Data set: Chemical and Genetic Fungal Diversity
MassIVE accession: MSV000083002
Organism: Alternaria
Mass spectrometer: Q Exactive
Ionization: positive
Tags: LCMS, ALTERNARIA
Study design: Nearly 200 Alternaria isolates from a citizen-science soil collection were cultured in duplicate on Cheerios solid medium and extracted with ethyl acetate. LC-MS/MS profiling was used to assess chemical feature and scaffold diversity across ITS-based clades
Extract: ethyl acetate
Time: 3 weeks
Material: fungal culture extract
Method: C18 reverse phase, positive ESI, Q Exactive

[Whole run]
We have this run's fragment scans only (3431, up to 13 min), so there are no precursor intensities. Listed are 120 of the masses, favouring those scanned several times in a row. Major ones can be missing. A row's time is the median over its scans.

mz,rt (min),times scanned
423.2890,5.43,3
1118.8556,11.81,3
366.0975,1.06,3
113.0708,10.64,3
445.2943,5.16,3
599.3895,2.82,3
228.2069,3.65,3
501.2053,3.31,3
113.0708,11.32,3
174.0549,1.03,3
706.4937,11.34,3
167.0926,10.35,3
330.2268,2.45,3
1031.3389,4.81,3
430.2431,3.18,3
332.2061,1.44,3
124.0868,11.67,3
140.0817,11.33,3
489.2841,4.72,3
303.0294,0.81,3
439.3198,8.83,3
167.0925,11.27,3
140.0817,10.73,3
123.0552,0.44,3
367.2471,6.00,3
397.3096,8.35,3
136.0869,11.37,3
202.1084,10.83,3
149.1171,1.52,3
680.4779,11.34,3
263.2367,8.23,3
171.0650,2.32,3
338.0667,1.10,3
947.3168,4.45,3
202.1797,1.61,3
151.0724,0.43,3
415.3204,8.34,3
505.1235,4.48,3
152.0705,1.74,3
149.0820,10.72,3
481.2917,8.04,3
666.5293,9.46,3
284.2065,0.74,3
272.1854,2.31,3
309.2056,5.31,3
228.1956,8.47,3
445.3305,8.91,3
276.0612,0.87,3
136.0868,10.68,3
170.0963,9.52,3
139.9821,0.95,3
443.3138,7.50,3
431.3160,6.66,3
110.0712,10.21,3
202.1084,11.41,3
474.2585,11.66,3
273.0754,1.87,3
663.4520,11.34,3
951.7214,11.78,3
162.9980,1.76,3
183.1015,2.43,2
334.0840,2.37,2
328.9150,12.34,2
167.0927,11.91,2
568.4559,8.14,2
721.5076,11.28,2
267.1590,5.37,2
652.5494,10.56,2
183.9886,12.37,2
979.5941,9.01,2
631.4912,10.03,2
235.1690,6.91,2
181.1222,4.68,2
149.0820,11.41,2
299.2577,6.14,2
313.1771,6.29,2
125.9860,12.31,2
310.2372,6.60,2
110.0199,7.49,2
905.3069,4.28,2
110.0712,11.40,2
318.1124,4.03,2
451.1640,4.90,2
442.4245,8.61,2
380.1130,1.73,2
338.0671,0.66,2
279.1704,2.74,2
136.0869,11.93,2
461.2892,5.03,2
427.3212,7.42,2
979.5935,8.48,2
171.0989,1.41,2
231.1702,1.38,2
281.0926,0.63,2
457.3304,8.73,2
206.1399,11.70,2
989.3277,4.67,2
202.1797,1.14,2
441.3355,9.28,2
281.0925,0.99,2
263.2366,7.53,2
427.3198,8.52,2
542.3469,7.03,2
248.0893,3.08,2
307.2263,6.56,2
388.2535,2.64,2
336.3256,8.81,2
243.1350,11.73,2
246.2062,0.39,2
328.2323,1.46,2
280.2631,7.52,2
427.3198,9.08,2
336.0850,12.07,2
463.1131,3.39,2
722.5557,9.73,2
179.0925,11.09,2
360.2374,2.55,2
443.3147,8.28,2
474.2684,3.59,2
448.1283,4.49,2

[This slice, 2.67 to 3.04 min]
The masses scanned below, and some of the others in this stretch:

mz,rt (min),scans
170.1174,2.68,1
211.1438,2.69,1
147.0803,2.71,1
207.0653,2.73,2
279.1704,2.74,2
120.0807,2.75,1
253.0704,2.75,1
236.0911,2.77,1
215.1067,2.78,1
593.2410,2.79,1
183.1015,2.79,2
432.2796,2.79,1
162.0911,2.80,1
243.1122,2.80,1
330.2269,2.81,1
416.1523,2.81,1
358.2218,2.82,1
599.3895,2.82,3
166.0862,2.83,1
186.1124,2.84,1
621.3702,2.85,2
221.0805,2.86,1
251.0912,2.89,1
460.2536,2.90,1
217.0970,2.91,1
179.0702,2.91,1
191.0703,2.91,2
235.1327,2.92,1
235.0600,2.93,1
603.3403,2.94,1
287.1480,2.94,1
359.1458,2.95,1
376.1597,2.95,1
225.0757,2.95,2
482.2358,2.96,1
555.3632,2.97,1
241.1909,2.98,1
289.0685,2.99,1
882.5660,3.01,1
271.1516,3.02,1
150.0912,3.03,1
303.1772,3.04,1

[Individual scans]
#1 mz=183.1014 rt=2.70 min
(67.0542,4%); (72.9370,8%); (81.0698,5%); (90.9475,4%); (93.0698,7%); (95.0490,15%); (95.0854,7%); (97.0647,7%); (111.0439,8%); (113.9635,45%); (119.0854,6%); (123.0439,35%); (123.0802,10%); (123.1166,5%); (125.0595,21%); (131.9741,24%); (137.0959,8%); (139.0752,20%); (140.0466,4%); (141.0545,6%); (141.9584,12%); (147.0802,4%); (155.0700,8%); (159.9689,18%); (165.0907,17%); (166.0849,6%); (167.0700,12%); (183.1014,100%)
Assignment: C10H15O3+; most likely C10H14O3 as [M+H]+. No structure assigned.
Peaks:
183.1014: C10H15O3+ precursor
167.0700: C9H11O3+ loss of CH4
165.0907: C10H13O2+ loss of H2O
155.0700: C8H11O3+ loss of C2H4
147.0802: C10H11O+ loss of 2 H2O
141.0545: C7H9O3+ loss of C3H6
139.0752: C8H11O2+ loss of C2H4O
137.0959: C9H13O+ loss of CH2O2
125.0595: C7H9O2+ loss of C3H6O
123.0802: C8H11O+ loss of C2H4O2
123.0439: C7H7O2+ loss of C3H8O
119.0854: C9H11+ loss of CH2O2 + H2O
111.0439: C6H7O2+ loss of C4H8O
97.0647: C6H9O+ loss of C4H6O2
95.0854: C7H11+ loss of C3H4O3
95.0490: C6H7O+ loss of C4H8O2
93.0698: C7H9+ loss of C3H6O3
81.0698: C6H9+
67.0542: C5H7+

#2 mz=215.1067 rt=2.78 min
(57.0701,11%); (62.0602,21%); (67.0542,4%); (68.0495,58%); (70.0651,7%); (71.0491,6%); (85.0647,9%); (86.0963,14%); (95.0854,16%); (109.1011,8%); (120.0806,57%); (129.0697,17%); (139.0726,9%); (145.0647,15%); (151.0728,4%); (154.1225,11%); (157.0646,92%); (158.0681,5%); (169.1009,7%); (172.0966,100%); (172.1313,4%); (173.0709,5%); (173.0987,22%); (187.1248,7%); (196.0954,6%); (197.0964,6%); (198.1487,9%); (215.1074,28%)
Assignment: Low-mass fragments fit 169.1009 C13H13+, 154.1225 C9H16NO+, 129.0697 C10H9+, 120.0806 C8H10N+, 109.1011 C8H13+, 95.0854 C7H11+, 86.0963 C5H12N+, 71.0491 C4H7O+, 70.0651 C4H8N+, 68.0495 C4H6N+, 62.0602 C2H8NO+, 57.0701 C4H9+. Possible markers: 120.0806 (phenylalanine immonium).

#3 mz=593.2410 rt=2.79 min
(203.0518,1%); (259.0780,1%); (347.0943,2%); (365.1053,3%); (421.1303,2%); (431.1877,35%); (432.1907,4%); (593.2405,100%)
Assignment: C24H42NaO15+; most likely C24H42O15 as [M+Na]+. No structure assigned.
Peaks:
593.2405: C24H42NaO15+ precursor
431.1877: C18H32NaO10+
421.1303: C15H26NaO12+
365.1053: C12H22NaO11+
347.0943: C12H20NaO10+

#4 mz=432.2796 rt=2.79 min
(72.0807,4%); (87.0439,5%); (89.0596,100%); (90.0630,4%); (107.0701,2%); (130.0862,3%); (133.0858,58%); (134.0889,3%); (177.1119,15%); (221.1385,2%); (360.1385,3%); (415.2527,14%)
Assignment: [M+NH4]+ of C18H38O10, probably Nonaethylene glycol, OCCOCCOCCOCCOCCOCCOCCOCCOCCO. Class: Organooxygen compounds.
Peaks:
415.2527: C18H39O10+ loss of NH3
177.1119: C8H17O4+ (*CCOCCOCCOCCO)
133.0858: C6H13O3+ (*CCOCCOCCO)
89.0596: C4H9O2+ (*CCOCCO)
87.0439: C4H7O2+
Candidates for C18H38O10 [M+NH4]+, with the chance of each:
Nonaethylene glycol, OCCOCCOCCOCCOCCOCCOCCOCCOCCO 87%
other 13%

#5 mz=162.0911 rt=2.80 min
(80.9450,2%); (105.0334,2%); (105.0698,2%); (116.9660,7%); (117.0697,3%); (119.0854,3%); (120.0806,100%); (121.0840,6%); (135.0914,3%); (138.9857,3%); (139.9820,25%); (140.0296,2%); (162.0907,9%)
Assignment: Composition C10H12NO+; not identified further. Possibly formed in the source.
Peaks:
162.0907: C10H12NO+ precursor
120.0806: C8H10N+ loss of C2H2O

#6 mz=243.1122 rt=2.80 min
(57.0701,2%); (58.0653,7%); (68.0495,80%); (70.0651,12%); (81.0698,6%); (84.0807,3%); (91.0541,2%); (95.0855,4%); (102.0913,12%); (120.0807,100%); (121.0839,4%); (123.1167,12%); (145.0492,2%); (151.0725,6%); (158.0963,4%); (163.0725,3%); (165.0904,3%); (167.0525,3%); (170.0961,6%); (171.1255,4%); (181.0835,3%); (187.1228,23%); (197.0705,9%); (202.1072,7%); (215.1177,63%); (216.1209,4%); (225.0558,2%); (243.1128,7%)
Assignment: C14H15N2O2+; most likely C14H14N2O2 as [M+H]+. No structure assigned. Class: Carboxylic acids and derivatives.
Peaks:
243.1128: C14H15N2O2+ precursor
215.1177: C13H15N2O+ loss of CO
197.0705: C12H9N2O+ loss of C2H6O
187.1228: C12H15N2+ loss of C2O2
170.0961: C12H12N+ loss of C2H3NO2
120.0807: C8H10N+
81.0698: C6H9+
70.0651: C4H8N+
68.0495: C4H6N+
58.0653: C3H8N+

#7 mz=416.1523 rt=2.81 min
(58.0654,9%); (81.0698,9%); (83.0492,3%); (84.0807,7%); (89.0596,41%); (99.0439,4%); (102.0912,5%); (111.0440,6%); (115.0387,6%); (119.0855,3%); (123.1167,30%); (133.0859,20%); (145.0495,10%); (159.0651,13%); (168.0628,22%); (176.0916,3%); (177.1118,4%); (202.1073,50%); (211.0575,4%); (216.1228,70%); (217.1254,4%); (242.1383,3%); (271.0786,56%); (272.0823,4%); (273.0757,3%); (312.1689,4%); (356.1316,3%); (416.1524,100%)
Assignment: Tentative composition C16H27NNaO10+.
Peaks:
416.1524: C16H27NNaO10+ precursor
356.1316: C14H23NNaO8+ loss of C2H4O2
273.0757: C15H13O5+
271.0786: C10H16NaO7+
242.1383: C12H20NO4+
216.1228: C10H18NO4+
211.0575: C8H12NaO5+
202.1073: C9H16NO4+
177.1118: C8H17O4+
176.0916: C7H14NO4+
168.0628: C6H11NNaO3+
159.0651: C7H11O4+
145.0495: C6H9O4+
133.0859: C6H13O3+
119.0855: C9H11+
115.0387: C5H7O3+
111.0440: C6H7O2+
102.0912: C5H12NO+
99.0439: C5H7O2+
89.0596: C4H9O2+
84.0807: C5H10N+
83.0492: C5H7O+
81.0698: C6H9+
58.0654: C3H8N+

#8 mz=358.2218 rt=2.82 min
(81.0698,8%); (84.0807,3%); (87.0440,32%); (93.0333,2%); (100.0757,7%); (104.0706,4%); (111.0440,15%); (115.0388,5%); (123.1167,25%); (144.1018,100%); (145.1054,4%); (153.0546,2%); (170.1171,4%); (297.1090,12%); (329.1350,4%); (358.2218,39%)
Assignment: Composition C18H32NO6+; not identified further.
Peaks:
358.2218: C18H32NO6+ precursor
170.1171: C9H16NO2+
144.1018: C7H14NO2+
115.0388: C5H7O3+
111.0440: C6H7O2+
104.0706: C4H10NO2+
100.0757: C5H10NO+
87.0440: C4H7O2+
81.0698: C6H9+

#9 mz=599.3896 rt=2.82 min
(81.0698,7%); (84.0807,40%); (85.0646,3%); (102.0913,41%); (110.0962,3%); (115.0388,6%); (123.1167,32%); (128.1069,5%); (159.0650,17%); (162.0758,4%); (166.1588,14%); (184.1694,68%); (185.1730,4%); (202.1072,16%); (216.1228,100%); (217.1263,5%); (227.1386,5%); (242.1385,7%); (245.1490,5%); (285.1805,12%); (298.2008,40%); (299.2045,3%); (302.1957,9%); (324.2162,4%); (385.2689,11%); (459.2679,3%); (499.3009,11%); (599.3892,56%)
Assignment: Tentative composition C31H55N2O9+.
Peaks:
599.3892: C31H55N2O9+ precursor
499.3009: C25H43N2O8+
385.2689: C20H37N2O5+
302.1957: C15H28NO5+
298.2008: C16H28NO4+
285.1805: C14H25N2O4+
245.1490: C11H21N2O4+
242.1385: C12H20NO4+
227.1386: C11H19N2O3+
216.1228: C10H18NO4+
202.1072: C9H16NO4+
184.1694: C11H22NO+
166.1588: C11H20N+
159.0650: C7H11O4+
128.1069: C7H14NO+
115.0388: C5H7O3+
102.0913: C5H12NO+
84.0807: C5H10N+
81.0698: C6H9+

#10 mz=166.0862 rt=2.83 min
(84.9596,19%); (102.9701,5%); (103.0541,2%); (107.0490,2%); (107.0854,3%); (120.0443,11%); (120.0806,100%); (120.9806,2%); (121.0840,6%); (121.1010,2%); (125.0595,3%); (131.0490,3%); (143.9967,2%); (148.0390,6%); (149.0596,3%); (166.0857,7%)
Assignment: Composition C9H12NO2+; not identified further. Possibly formed in the source.
Peaks:
166.0857: C9H12NO2+ precursor
120.0806: C8H10N+ loss of CH2O2
120.0443: C7H6NO+ loss of C2H6O

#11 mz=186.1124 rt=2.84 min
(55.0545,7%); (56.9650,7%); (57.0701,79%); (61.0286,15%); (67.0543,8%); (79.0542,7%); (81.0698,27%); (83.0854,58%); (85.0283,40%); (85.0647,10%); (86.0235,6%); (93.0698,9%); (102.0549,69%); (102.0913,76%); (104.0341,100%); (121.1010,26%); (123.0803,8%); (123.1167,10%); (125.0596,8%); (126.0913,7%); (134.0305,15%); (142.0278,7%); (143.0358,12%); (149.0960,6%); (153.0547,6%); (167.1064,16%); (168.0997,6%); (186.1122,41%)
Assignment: Composition C9H16NO3+; not identified further.
Peaks:
186.1122: C9H16NO3+ precursor
126.0913: C7H12NO+ loss of C2H4O2
125.0596: C7H9O2+ loss of C2H7NO
123.0803: C8H11O+ loss of CH5NO2
104.0341: C3H6NO3+ loss of C6H10
102.0913: C5H12NO+ loss of C4H4O2
102.0549: C4H8NO2+ loss of C5H8O
93.0698: C7H9+ loss of C2H7NO3
86.0235: C3H4NO2+
85.0647: C5H9O+
85.0283: C4H5O2+
83.0854: C6H11+
81.0698: C6H9+
79.0542: C6H7+
67.0543: C5H7+
61.0286: C2H5O2+
57.0701: C4H9+
55.0545: C4H7+

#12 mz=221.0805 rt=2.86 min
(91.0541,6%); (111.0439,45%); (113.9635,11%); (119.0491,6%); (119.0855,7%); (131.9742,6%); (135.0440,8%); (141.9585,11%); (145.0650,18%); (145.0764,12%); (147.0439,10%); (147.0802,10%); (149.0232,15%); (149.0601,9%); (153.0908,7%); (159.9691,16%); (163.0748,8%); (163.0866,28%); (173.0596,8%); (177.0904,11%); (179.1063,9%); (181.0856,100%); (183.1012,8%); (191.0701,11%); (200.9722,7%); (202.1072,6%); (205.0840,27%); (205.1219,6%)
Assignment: Composition C12H13O4+; not identified further. This scan alone may not settle the call.
Peaks:
191.0701: C11H11O3+ loss of CH2O
177.0904: C11H13O2+ loss of CO2
173.0596: C11H9O2+ loss of CH4O2
163.0748: C10H11O2+ loss of C2H2O2
149.0601: C9H9O2+ loss of C3H4O2
149.0232: C8H5O3+ loss of C4H8O
147.0802: C10H11O+ loss of C2H2O3
147.0439: C9H7O2+ loss of C3H6O2
145.0650: C10H9O+ loss of C2H4O3
135.0440: C8H7O2+ loss of C4H6O2
119.0855: C9H11+
119.0491: C8H7O+
111.0439: C6H7O2+
91.0541: C7H7+

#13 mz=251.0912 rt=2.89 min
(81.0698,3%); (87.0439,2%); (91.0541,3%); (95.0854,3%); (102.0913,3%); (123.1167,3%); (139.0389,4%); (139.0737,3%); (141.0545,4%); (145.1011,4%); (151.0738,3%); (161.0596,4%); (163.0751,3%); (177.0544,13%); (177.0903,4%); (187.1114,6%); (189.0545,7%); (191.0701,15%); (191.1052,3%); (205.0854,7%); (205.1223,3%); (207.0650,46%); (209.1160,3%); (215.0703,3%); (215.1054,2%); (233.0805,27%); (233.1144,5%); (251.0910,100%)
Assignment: C13H15O5+; most likely C13H14O5 as [M+H]+. No structure assigned.
Peaks:
251.0910: C13H15O5+ precursor
233.0805: C13H13O4+ loss of H2O
215.0703: C13H11O3+ loss of 2 H2O
207.0650: C11H11O4+ loss of C2H4O
205.0854: C12H13O3+ loss of CH2O2
191.0701: C11H11O3+ loss of C2H4O2
189.0545: C11H9O3+ loss of C2H6O2
177.0903: C11H13O2+ loss of C2H2O3
177.0544: C10H9O3+ loss of C3H6O2
163.0751: C10H11O2+ loss of C3H4O3
161.0596: C10H9O2+ loss of C3H6O3
145.1011: C11H13+
141.0545: C7H9O3+
139.0389: C7H7O3+
95.0854: C7H11+
91.0541: C7H7+
87.0439: C4H7O2+
81.0698: C6H9+

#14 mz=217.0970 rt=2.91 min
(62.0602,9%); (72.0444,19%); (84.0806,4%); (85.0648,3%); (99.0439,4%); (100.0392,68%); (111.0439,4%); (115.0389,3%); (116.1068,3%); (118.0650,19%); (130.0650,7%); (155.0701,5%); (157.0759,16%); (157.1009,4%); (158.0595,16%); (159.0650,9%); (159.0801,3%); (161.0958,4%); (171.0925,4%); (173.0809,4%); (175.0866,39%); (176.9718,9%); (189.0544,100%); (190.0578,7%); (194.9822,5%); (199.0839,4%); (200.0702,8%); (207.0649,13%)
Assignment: Composition C12H13N2O2+; not identified further. Class: Indoles and derivatives.
Peaks:
200.0702: C12H10NO2+ loss of NH3
175.0866: C10H11N2O+ loss of C2H2O
158.0595: C10H8NO+ loss of C2H5NO
157.0759: C10H9N2+ loss of C2H4O2
130.0650: C9H8N+ loss of C3H5NO2
118.0650: C8H8N+ loss of C4H5NO2
100.0392: C4H6NO2+
72.0444: C3H6NO+
62.0602: C2H8NO+

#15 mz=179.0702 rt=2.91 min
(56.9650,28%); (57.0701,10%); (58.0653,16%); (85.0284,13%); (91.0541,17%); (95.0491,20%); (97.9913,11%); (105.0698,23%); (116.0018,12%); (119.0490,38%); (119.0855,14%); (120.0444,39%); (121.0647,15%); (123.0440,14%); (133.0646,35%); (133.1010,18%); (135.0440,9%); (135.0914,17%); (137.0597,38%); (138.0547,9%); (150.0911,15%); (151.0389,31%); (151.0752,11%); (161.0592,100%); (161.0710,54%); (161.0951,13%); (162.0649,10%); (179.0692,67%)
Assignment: C10H11O3+; most likely C10H10O3 as [M+H]+. No structure assigned.
Peaks:
179.0692: C10H11O3+ precursor
161.0592: C10H9O2+ loss of H2O
151.0752: C9H11O2+ loss of CO
151.0389: C8H7O3+ loss of C2H4
137.0597: C8H9O2+ loss of C2H2O
135.0440: C8H7O2+ loss of C2H4O
133.0646: C9H9O+ loss of CH2O2
123.0440: C7H7O2+ loss of C3H4O
121.0647: C8H9O+ loss of C2H2O2
119.0490: C8H7O+ loss of C2H4O2
105.0698: C8H9+ loss of C2H2O3
95.0491: C6H7O+ loss of C4H4O2
91.0541: C7H7+ loss of C3H4O3
85.0284: C4H5O2+ loss of C6H6O

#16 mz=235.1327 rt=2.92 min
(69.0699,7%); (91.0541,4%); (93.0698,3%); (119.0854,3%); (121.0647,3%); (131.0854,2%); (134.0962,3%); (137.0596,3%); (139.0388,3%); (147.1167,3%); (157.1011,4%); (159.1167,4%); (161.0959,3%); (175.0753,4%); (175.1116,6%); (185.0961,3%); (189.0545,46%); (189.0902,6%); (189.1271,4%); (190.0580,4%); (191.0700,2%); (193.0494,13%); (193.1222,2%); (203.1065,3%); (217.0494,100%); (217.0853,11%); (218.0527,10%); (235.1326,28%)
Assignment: Tentative composition C14H19O3+. This scan alone may not settle the call. Much of the strong signal is not assigned to this ion.

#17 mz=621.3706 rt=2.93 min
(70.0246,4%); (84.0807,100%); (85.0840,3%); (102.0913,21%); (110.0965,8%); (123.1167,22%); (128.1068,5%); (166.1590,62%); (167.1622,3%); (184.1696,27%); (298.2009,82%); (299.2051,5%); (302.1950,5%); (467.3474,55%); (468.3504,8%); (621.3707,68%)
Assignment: Low-mass fragments fit 166.1590 C11H20N+, 110.0965 C7H12N+, 102.0913 C5H12NO+, 84.0807 C5H10N+. Possible markers: 84.0807 (lysine or pipecolate immonium).

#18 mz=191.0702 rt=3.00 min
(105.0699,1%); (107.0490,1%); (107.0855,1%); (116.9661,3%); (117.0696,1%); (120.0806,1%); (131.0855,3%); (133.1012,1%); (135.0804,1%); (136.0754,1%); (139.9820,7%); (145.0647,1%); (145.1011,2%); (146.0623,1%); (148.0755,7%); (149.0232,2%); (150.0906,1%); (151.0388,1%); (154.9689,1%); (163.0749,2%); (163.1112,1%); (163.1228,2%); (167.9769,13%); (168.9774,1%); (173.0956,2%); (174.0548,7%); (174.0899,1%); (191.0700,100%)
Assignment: Tentative composition C11H11O3+. This scan alone may not settle the call.

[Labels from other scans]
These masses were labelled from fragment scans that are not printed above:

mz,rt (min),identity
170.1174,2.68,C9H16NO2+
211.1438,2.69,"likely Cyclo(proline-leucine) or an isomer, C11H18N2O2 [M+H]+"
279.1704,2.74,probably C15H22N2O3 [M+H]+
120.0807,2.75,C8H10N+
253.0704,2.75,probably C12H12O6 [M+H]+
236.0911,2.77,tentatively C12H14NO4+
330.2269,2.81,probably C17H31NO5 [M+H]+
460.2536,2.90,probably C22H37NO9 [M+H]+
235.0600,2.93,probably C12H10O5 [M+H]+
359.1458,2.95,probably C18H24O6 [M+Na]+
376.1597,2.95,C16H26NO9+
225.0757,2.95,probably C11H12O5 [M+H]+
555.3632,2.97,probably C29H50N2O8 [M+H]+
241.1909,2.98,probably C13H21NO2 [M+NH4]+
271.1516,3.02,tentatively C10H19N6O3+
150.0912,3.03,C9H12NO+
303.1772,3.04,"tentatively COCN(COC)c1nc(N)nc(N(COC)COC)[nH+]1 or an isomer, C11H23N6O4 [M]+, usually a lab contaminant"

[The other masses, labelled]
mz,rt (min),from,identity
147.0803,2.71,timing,probably [M+H-2H2O]+ of the molecule that gives 183.1015 (C10H14O3)
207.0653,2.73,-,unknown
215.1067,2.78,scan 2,unknown
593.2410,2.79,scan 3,probably C24H42O15 [M+Na]+
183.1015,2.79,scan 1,probably C10H14O3 [M+H]+
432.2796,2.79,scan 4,"likely Nonaethylene glycol, C18H38O10 [M+NH4]+, usually a lab contaminant"
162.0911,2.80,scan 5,C10H12NO+
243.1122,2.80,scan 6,probably C14H14N2O2 [M+H]+
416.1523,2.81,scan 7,tentatively C16H27NNaO10+
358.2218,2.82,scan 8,C18H32NO6+
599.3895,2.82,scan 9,tentatively C31H55N2O9+
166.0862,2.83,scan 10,C9H12NO2+
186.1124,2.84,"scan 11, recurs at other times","C9H16NO3+ (perhaps background, or a peak's tail)"
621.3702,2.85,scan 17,unknown
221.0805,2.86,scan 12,probably C12H13O4+
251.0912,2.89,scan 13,probably C13H14O5 [M+H]+
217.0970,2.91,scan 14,C12H13N2O2+
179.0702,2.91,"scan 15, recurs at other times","probably C10H10O3 [M+H]+ (perhaps background, or a peak's tail)"
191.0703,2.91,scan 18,tentatively C11H11O3+
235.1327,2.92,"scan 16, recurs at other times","tentatively C14H19O3+ (the spectrum may be mixed) (perhaps background, or a peak's tail)"
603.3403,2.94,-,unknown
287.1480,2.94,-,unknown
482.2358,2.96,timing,probably [M+Na]+ of the molecule that gives 460.2536 (C22H37NO9)
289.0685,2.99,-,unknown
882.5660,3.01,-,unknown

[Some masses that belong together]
- At 2.79 min, 2 masses probably come from one molecule, C10H14O3: 183.1015 [M+H]+ and 147.0803 [M+H-2H2O]+.
- At 2.90 min, 2 masses probably come from one molecule, C22H37NO9: 460.2536 [M+H]+ and 482.2358 [M+Na]+.